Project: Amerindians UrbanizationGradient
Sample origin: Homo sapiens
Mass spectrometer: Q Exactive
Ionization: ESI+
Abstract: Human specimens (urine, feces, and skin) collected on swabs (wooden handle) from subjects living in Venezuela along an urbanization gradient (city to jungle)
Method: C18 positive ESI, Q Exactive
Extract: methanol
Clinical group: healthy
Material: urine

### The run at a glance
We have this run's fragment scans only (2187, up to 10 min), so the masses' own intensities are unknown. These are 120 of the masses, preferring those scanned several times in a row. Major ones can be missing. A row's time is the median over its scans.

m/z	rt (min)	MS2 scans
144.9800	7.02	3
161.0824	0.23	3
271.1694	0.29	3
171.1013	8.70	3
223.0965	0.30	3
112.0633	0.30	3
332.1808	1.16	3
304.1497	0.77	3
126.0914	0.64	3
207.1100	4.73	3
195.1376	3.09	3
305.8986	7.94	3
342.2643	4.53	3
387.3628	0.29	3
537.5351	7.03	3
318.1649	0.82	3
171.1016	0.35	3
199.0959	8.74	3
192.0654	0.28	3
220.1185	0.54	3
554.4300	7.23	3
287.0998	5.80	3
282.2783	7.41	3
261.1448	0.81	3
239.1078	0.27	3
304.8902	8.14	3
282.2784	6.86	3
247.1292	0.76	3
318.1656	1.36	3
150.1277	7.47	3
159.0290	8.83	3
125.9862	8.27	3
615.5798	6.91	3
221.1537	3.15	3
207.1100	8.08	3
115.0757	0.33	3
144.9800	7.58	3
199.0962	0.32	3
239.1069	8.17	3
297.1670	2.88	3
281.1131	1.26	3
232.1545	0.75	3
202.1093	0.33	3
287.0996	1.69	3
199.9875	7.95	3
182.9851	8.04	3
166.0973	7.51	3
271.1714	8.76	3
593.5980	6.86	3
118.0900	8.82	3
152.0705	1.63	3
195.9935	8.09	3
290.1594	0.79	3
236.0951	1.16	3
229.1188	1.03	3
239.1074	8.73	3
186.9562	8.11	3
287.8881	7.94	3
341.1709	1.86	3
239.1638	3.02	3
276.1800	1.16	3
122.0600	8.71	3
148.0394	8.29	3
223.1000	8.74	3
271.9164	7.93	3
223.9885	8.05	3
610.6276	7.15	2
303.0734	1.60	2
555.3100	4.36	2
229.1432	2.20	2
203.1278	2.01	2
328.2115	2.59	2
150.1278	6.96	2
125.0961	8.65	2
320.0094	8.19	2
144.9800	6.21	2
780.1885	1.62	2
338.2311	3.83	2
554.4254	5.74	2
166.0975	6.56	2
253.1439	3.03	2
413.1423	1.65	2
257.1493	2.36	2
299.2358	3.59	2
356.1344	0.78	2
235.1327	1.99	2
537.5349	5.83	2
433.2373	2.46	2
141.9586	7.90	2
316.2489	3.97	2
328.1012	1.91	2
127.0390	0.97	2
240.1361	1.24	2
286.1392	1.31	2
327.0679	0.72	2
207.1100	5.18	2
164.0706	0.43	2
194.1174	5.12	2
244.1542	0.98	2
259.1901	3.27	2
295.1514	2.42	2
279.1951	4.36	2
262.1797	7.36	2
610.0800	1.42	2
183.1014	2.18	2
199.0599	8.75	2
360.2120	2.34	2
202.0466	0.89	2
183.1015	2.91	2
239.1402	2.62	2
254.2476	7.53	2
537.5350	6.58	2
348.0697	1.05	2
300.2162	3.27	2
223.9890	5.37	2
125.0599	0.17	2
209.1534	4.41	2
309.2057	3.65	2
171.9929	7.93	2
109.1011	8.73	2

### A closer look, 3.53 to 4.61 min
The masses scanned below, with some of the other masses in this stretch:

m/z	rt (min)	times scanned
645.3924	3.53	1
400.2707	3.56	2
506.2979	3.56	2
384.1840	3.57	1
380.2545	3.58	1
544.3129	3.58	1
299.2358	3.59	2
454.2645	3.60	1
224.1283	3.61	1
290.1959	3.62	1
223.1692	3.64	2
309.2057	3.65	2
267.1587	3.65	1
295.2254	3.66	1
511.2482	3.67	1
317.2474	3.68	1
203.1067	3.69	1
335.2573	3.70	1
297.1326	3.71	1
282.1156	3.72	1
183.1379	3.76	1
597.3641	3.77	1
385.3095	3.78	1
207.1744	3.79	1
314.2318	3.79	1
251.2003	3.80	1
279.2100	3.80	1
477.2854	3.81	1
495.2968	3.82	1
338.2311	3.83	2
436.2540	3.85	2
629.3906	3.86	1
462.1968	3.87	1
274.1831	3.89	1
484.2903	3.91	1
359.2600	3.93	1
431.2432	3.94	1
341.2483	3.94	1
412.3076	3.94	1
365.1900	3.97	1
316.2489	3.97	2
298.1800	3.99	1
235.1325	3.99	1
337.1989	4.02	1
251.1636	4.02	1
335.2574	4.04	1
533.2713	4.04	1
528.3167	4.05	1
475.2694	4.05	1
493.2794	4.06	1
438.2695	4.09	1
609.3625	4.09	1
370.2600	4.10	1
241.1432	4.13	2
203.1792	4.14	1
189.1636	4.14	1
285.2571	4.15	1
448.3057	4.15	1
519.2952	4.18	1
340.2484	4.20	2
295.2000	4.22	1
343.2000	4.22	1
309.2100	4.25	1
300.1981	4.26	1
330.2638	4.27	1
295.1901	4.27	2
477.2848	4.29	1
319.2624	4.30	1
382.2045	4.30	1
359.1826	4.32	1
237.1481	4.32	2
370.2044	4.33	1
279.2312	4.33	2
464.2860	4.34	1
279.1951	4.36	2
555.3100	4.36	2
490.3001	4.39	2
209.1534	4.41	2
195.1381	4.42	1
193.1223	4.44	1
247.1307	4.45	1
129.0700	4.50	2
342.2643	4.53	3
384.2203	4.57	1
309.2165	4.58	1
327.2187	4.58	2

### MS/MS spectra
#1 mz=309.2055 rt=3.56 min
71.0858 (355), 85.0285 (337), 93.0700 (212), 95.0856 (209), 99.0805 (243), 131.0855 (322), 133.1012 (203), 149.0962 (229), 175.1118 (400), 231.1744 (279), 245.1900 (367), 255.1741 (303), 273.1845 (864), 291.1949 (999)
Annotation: Assigned ions: 291.1949 C18H27O3+, 273.1845 C18H25O2+, 245.1900 C17H25O+, 175.1118 C12H15O+, 85.0285 C4H5O2+, 71.0858 C5H11+. Ion formula C18H29O4+; adduct and structure open. (p = 1.00).
Chance of each structure: CCCCCC(=O)C=CC1CCC(=O)C1CCCCC(=O)O as [M+H]+ (in silico) (0.10) | CCCCCC(=O)CCC1C(O)CC(O)C1CC=CCC(=O)O as [M+H-H2O]+ (0.08) | CCCCCC(=O)CCC1C(=O)C=CC1CCCCC(=O)O as [M+H]+ (in silico) (0.04) | other (0.78)

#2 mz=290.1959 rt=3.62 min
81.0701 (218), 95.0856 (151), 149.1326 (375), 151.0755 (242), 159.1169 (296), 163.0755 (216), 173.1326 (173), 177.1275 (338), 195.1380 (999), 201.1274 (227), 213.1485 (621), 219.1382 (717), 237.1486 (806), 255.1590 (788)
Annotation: Assigned ions: 255.1590 C14H23O4+, 237.1486 C14H21O3+, 219.1382 C14H19O2+, 213.1485 C12H21O3+, 195.1380 C12H19O2+, 149.1326 C11H17+. Likely formula C14H24O5 ([M+NH4]+, ion C14H28NO5+). (p = 0.99).
Chance of each structure for C14H24O5 [M+NH4]+: 8-[5-(carboxymethyl)oxolan-2-yl]octanoic acid, O=C(O)CCCCCCCC1CCC(CC(=O)O)O1 (0.27) | other (0.73)

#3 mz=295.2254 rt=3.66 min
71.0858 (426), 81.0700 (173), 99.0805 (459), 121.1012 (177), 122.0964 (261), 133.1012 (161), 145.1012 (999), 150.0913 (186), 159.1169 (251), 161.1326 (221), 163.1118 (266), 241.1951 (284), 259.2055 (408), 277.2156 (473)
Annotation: Assigned ions: 277.2156 C18H29O2+, 145.1012 C11H13+. Level 3: related to FA 18:2;O, with -H2 (-2.0157 Da). Ion C18H31O3+, neutral C18H30O3. Most simply two fewer hydrogens (one more ring or double bond), position undetermined. The scaffold is a hypothesis.

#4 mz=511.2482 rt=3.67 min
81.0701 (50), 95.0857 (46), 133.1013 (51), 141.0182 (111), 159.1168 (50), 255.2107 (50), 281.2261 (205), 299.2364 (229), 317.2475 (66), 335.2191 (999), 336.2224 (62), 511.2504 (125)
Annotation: Ion formula probably C24H40NaO10+. (p = 0.51)

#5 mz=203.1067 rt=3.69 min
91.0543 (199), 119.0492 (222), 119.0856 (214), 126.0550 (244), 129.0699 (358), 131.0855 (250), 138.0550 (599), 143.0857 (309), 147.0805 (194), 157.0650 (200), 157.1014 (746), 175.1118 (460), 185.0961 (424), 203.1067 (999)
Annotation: Fragment formulas: 175.1118 C12H15O+, 157.1014 C12H13+. Ion formula C13H15O2+; adduct and structure open. (p = 0.99)

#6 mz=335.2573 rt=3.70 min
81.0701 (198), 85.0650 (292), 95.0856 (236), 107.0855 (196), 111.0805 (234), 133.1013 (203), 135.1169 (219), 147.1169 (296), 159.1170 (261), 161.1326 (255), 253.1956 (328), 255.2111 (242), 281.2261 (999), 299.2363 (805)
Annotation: Fragments: 299.2363 C21H31O+, 281.2261 C21H29+, 253.1956 C19H25+, 159.1170 C12H15+, 147.1169 C11H15+, 85.0650 C5H9O+. Ion formula C21H35O3+; adduct and structure open. (p = 1.00) Class: Steroids and steroid derivatives.

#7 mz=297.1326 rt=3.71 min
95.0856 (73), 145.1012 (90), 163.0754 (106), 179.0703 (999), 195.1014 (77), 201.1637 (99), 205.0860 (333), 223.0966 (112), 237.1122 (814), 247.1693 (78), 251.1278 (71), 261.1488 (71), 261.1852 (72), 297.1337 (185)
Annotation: Fragments: 237.1122 C13H17O4+, 223.0966 C12H15O4+, 205.0860 C12H13O3+, 179.0703 C10H11O3+. Likely formula C15H20O6 ([M+H]+, ion C15H21O6+). (p = 0.80)

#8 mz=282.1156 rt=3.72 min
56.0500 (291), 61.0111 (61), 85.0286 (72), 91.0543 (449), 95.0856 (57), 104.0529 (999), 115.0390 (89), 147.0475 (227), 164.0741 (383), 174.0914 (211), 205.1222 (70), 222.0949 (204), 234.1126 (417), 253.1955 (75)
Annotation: Fragment formulas: 234.1126 C13H16NO3+, 164.0741 C6H14NO2S+, 147.0475 C6H11O2S+, 104.0529 C4H10NS+, 91.0543 C7H7+, 56.0500 C3H6N+. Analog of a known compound (CSCCC(NC(=O)Cc1ccccc1)C(=O)O); mass difference +14.0157, +CH2. Likely C14H19NO3S, observed as [M+H]+. Treat the relationship as a lead only.

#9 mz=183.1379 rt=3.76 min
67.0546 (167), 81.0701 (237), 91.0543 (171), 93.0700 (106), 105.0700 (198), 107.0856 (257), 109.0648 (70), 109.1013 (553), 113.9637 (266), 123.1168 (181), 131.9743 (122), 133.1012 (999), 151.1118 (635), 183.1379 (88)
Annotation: Fragment formulas: 151.1118 C10H15O+, 133.1012 C10H13+, 109.1013 C8H13+, 107.0856 C8H11+, 105.0700 C8H9+, 81.0701 C6H9+. Likely formula C11H18O2 ([M+H]+, ion C11H19O2+). (p = 0.84)

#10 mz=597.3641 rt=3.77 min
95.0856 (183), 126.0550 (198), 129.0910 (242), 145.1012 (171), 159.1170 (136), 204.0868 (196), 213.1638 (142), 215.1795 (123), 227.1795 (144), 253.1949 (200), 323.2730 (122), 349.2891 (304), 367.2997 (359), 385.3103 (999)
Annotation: Fragments: 385.3103 C26H41O2+, 367.2997 C26H39O+, 253.1949 C19H25+, 145.1012 C11H13+, 129.0910 C7H13O2+, 95.0856 C7H11+. Ion formula C32H53O10+; adduct and structure open. (p = 1.00) Class: Steroids and steroid derivatives.

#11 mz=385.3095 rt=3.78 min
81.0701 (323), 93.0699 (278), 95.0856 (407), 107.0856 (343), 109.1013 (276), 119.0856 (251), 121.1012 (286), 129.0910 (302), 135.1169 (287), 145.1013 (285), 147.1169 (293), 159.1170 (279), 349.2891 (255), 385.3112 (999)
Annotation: Assigned product ions: 129.0910 C7H13O2+, 107.0856 C8H11+, 95.0856 C7H11+, 81.0701 C6H9+. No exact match. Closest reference: 24-oxocholesterol (LMST01010133), CC(C)C(=O)CCC(C)C1CCC2C3CC=C4CC(O)CCC4(C)C3CCC12C ([M+H-H2O]+ 383.3308), shifted by +1.9793 (+O -CH2). Ion formula C26H41O2+. The link is tentative.

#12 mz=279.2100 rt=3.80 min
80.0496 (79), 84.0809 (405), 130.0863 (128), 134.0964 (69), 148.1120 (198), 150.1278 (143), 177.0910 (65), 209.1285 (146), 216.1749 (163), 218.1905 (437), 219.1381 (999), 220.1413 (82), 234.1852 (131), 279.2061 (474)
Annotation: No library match. No formula scored well.

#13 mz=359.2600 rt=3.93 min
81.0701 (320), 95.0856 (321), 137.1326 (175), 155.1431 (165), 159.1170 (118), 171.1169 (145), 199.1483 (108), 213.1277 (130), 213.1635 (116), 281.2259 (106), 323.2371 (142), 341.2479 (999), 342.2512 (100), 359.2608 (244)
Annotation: Fragments: 341.2479 C23H33O2+, 171.1169 C13H15+, 155.1431 C10H19O+, 137.1326 C10H17+, 95.0856 C7H11+, 81.0701 C6H9+. Ion formula C23H35O3+; adduct and structure open. (p = 0.99)

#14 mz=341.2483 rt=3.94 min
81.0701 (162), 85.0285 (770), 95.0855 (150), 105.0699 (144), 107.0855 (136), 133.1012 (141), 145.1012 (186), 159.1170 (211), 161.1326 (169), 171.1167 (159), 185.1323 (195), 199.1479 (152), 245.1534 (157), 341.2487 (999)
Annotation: Fragment formulas: 185.1323 C14H17+, 161.1326 C12H17+, 159.1170 C12H15+, 145.1012 C11H13+, 85.0285 C4H5O2+, 81.0701 C6H9+. Ion formula probably C23H33O2+. (p = 0.74)

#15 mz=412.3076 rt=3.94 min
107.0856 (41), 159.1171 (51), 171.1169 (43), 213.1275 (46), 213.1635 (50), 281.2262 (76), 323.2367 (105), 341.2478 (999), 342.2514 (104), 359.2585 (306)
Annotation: [M+NH4]+ of C23H38O5; a weak lead is Norcholic acid, CC(CC(=O)O)C1CCC2C3C(O)CC4CC(O)CCC4(C)C3CC(O)C12C or something close to it. This scan alone may not settle the call. (p = 0.61).
Chance of each structure for C23H38O5 [M+NH4]+: Norcholic acid, CC(CC(=O)O)C1CCC2C3C(O)CC4CC(O)CCC4(C)C3CC(O)C12C (0.34) | CC(CCC(=O)O)C1CCC2C1C(O)CC1C2C(O)CC2CC(O)CCC21C (0.05) | CC(CCC(=O)O)C1CCC2C3C(O)CC4CC(O)CCC4C3CC(O)C12C (0.03) | Noravicholic acid, CC(CC(=O)O)C1C(O)CC2C3C(O)CC4CC(O)CCC4(C)C3CCC21C (0.03) | other (0.55)

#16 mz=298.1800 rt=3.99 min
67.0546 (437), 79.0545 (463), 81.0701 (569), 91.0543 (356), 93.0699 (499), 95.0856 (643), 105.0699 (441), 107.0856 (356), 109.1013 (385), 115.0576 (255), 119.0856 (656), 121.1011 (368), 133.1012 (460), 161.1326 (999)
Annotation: Peaks explained: 161.1326 C12H17+, 119.0856 C9H11+, 95.0856 C7H11+, 81.0701 C6H9+. Formula only (level 4): ion C19H24NO2+; adduct uncertain.

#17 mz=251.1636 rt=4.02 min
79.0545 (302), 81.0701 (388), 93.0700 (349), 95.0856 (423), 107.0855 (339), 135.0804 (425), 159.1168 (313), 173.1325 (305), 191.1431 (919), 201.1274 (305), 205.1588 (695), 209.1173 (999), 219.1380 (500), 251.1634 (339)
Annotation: Fragment formulas: 219.1380 C14H19O2+, 205.1588 C14H21O+, 191.1431 C13H19O+, 135.0804 C9H11O+, 95.0856 C7H11+, 81.0701 C6H9+. Level 3: related to the [M+H]+ ion of 7alpha-Hydroxydehydrocostus lactone, C=C1CCC2(O)C(=C)C(=O)OC2C2C(=C)CCC12, with +H4 (+4.0313 Da). That gives C15H22O3 ([M+H]+). The scaffold is a hypothesis.

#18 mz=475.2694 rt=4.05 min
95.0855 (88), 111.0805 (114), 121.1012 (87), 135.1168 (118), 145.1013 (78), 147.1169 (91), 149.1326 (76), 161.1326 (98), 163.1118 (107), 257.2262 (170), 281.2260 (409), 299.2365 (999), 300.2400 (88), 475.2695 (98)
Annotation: Fragments: 299.2365 C21H31O+, 281.2260 C21H29+, 135.1168 C10H15+. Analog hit: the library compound | CC(CC(=O)O)C1CCC2C3C(O)CC4CC(OC5OC(C(=O)O)C(O)C(O)C5O)CCC4(C)C3CCC12C | [M+H-2H2O]+ | delta -44.0262 | -C2H4O. Ion formula C27H39O7+. The scaffold is a hypothesis.

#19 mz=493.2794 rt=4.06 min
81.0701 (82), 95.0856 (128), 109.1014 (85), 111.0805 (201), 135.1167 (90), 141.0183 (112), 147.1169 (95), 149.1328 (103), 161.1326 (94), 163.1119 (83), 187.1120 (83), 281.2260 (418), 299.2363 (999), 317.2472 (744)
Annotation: Assigned ions: 317.2472 C21H33O2+, 299.2363 C21H31O+, 281.2260 C21H29+, 141.0183 C6H5O4+, 111.0805 C7H11O+, 95.0856 C7H11+. Likely formula C27H40O8 ([M+H]+, ion C27H41O8+). (p = 0.70) Class: Steroids and steroid derivatives.

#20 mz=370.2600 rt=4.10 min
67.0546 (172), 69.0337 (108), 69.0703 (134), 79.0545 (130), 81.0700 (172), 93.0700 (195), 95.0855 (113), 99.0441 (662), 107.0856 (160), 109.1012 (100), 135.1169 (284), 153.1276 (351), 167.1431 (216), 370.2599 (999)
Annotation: Assigned product ions: 153.1276 C10H17O+, 135.1169 C10H15+, 99.0441 C5H7O2+. Ion formula C20H36NO5+; adduct and structure open. (p = 1.00)

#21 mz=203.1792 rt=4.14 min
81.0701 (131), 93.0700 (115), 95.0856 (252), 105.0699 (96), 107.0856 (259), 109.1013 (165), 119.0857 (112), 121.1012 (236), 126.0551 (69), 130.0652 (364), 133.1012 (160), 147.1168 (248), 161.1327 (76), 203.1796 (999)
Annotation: Assigned ions: 107.0856 C8H11+, 95.0856 C7H11+. Ion formula C15H23+; adduct and structure open. Possibly formed in the source. (p = 1.00)

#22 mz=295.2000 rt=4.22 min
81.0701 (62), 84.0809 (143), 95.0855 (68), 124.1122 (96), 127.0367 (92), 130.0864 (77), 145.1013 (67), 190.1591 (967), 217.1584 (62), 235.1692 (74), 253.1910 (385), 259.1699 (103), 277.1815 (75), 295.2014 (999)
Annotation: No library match. Ranked ion formulas (unconfirmed): C16H27N2O3+ 0.13. Low-mass fragments fit 145.1013 C11H13+, 130.0864 C6H12NO2+, 124.1122 C8H14N+, 95.0855 C7H11+, 84.0809 C5H10N+.

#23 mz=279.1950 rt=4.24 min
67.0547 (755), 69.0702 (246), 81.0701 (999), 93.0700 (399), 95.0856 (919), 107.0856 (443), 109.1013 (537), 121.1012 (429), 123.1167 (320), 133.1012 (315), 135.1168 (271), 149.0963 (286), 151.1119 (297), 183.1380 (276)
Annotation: Peaks explained: 109.1013 C8H13+, 95.0856 C7H11+, 81.0701 C6H9+, 67.0547 C5H7+. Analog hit: FA 17:2;O | [M+H-H2O]+ | delta +13.9793 | +O -H2. Ion formula C17H27O3+. Reads as CH2 oxidized to a carbonyl. Treat the relationship as a lead only.

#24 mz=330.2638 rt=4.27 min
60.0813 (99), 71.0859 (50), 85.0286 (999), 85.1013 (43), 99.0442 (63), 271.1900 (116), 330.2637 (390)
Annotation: Assigned ions: 271.1900 C15H27O4+, 99.0442 C5H7O2+, 85.0286 C4H5O2+, 60.0813 C3H10N+. CAR 11:0, C18H35NO4, [M+H]+; acylcarnitine by its class-specific fragments. Branching and the place of the chain on the backbone are not determined.

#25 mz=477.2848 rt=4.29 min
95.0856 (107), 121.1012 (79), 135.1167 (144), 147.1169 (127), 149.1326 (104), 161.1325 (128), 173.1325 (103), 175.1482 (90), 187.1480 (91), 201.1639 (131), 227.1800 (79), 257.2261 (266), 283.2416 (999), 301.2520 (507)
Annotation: Peaks explained: 301.2520 C21H33O+, 283.2416 C21H31+, 257.2261 C19H29+. Ion formula probably C27H41O7+. (p = 0.72) Class: Steroids and steroid derivatives.

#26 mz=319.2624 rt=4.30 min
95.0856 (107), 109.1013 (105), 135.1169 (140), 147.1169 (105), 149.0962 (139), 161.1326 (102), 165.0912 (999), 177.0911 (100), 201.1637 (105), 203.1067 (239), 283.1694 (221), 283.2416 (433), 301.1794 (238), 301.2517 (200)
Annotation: Ion formula probably C21H35O2+. This ion alone may not settle the call. (p = 0.74)

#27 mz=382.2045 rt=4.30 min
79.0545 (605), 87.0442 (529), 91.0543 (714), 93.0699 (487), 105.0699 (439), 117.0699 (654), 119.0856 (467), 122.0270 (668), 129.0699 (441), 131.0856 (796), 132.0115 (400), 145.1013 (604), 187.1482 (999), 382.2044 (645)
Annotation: Fragments: 187.1482 C14H19+, 131.0856 C10H11+. Likely formula C20H31NO4S ([M+H]+, ion C20H32NO4S+). (p = 0.78) Class: Carboxylic acids and derivatives.

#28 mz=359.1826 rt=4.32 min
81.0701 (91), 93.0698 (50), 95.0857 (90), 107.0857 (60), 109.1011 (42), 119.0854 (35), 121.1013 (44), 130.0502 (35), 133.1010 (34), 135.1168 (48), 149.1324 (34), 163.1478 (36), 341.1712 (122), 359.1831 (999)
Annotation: Peaks explained: 341.1712 C19H26NaO4+, 135.1168 C10H15+, 107.0857 C8H11+, 95.0857 C7H11+, 93.0698 C7H9+, 81.0701 C6H9+. Likely formula C19H28O5 ([M+Na]+, ion C19H28NaO5+). (p = 0.91)

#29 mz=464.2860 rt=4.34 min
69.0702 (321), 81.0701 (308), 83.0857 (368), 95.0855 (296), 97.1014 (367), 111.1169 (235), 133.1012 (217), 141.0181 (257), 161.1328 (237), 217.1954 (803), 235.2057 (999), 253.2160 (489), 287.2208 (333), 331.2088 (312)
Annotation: Fragment formulas: 253.2160 C16H29O2+, 235.2057 C16H27O+, 217.1954 C16H25+, 83.0857 C6H11+. Likely formula C22H38O9 ([M+NH4]+, ion C22H42NO9+). (p = 0.91)

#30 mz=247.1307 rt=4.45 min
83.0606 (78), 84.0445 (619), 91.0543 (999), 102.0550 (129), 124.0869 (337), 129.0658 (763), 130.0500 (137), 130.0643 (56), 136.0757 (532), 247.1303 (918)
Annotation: Ion formula C13H20NaO3+; adduct and structure open. This ion alone may not settle the call.

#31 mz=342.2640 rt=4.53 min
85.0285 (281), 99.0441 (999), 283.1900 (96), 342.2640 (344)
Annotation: Fragments: 283.1900 C16H27O4+, 99.0441 C5H7O2+, 85.0285 C4H5O2+. Ion formula C19H36NO4+; adduct and structure open. (p = 0.99) Class: Fatty Acyls.

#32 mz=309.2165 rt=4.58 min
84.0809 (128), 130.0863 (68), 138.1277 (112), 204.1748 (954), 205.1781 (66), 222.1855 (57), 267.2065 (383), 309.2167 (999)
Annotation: Assigned product ions: 267.2065 C15H27N2O2+, 204.1748 C14H22N+, 84.0809 C5H10N+. Likely formula C17H28N2O3 ([M+H]+, ion C17H29N2O3+). (p = 0.93). Class: Carboxylic acids and derivatives.
Chance of each structure for C17H28N2O3 [M+H]+: CCCCCc1cccn1CCCCC(NC(C)=O)C(=O)O (in silico) (0.13) | other (0.87)

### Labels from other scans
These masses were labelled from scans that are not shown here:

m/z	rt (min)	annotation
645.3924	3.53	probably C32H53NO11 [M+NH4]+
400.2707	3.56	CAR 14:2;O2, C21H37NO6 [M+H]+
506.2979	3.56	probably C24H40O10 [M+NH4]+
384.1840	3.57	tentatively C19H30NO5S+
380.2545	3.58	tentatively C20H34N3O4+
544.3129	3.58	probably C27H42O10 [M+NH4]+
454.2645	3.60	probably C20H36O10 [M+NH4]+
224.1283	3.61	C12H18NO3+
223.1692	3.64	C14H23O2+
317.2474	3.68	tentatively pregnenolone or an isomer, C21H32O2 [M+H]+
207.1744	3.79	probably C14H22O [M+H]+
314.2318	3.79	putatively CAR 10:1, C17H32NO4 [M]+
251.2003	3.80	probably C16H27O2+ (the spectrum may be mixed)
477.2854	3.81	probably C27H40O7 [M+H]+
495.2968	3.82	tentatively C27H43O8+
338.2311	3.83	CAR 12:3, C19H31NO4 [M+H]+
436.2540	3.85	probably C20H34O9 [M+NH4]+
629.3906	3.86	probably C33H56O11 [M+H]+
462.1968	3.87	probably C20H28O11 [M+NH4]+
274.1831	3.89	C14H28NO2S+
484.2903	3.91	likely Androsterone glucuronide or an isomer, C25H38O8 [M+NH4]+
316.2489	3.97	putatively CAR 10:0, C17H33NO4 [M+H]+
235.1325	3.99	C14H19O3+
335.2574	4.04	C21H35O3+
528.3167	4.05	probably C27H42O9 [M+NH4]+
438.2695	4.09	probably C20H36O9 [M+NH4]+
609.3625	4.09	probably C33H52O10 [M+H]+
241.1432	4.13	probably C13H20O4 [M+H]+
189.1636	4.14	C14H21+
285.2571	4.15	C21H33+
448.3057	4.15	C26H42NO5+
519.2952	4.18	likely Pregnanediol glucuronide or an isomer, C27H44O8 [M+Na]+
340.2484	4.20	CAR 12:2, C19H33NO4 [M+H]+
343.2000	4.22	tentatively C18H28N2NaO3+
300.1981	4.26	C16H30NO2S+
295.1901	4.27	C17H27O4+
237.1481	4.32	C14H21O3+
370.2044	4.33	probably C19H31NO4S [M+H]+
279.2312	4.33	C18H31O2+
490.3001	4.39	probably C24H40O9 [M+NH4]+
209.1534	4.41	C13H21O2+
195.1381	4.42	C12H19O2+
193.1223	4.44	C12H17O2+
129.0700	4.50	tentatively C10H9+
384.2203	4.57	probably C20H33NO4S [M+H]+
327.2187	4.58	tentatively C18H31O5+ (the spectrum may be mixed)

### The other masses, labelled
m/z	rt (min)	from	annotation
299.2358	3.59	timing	probably [M+H-H2O]+ of the molecule that gives 317.2474 (tentatively pregnenolone or an isomer)
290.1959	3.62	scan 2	probably C14H24O5 [M+NH4]+
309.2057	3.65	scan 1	C18H29O4+
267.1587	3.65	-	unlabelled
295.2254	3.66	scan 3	C18H31O3+
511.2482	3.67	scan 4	tentatively C24H40NaO10+
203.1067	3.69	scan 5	C13H15O2+
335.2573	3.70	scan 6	C21H35O3+
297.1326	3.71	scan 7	probably C15H20O6 [M+H]+
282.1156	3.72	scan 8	probably C14H19NO3S [M+H]+
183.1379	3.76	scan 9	probably C11H18O2 [M+H]+
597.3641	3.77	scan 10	C32H53O10+
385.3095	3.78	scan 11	C26H41O2+
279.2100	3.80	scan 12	unlabelled
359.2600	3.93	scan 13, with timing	probably [M+H-2H2O]+ of the molecule that gives 412.3076 (tentatively Norcholic acid or an isomer)
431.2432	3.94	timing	probably [M+H-2H2O]+ of the molecule that gives 484.2903 (likely Androsterone glucuronide or an isomer)
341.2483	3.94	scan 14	tentatively C23H33O2+
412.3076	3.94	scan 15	tentatively Norcholic acid or an isomer, C23H38O5 [M+NH4]+
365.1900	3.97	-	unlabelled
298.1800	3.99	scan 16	C19H24NO2+
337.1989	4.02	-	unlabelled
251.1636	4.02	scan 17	probably C15H22O3 [M+H]+
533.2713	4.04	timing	probably [M+Na]+ of the molecule that gives 528.3167 (C27H42O9)
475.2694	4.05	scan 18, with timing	probably [M+H-H2O]+ of the molecule that gives 493.2794 (C27H40O8)
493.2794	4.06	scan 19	probably C27H40O8 [M+H]+
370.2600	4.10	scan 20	C20H36NO5+
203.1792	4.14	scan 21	C15H23+
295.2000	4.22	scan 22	unlabelled
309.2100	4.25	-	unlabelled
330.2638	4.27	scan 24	CAR 11:0, C18H35NO4 [M+H]+
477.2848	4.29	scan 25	tentatively C27H41O7+
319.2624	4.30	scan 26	tentatively C21H35O2+
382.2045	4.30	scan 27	probably C20H31NO4S [M+H]+
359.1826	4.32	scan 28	probably C19H28O5 [M+Na]+
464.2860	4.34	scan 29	probably C22H38O9 [M+NH4]+
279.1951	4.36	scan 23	C17H27O3+
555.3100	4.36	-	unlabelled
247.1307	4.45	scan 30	probably C13H20NaO3+
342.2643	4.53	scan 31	C19H36NO4+
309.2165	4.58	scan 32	probably C17H28N2O3 [M+H]+

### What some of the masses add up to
- At 3.68 min, 2 masses probably come from one molecule, tentatively pregnenolone or an isomer (C21H32O2): 317.2474 [M+H]+ and 299.2358 [M+H-H2O]+.
- At 3.91 min, 2 masses probably come from one molecule, likely Androsterone glucuronide or an isomer (C25H38O8): 484.2903 [M+NH4]+ and 431.2432 [M+H-2H2O]+.
- At 3.94 min, 2 masses probably come from one molecule, tentatively Norcholic acid or an isomer (C23H38O5): 412.3076 [M+NH4]+ and 359.2600 [M+H-2H2O]+.
- At 4.05 min, 2 masses probably come from one molecule, C27H42O9: 528.3167 [M+NH4]+ and 533.2713 [M+Na]+.
- At 4.06 min, 2 masses probably come from one molecule, C27H40O8: 493.2794 [M+H]+ and 475.2694 [M+H-H2O]+.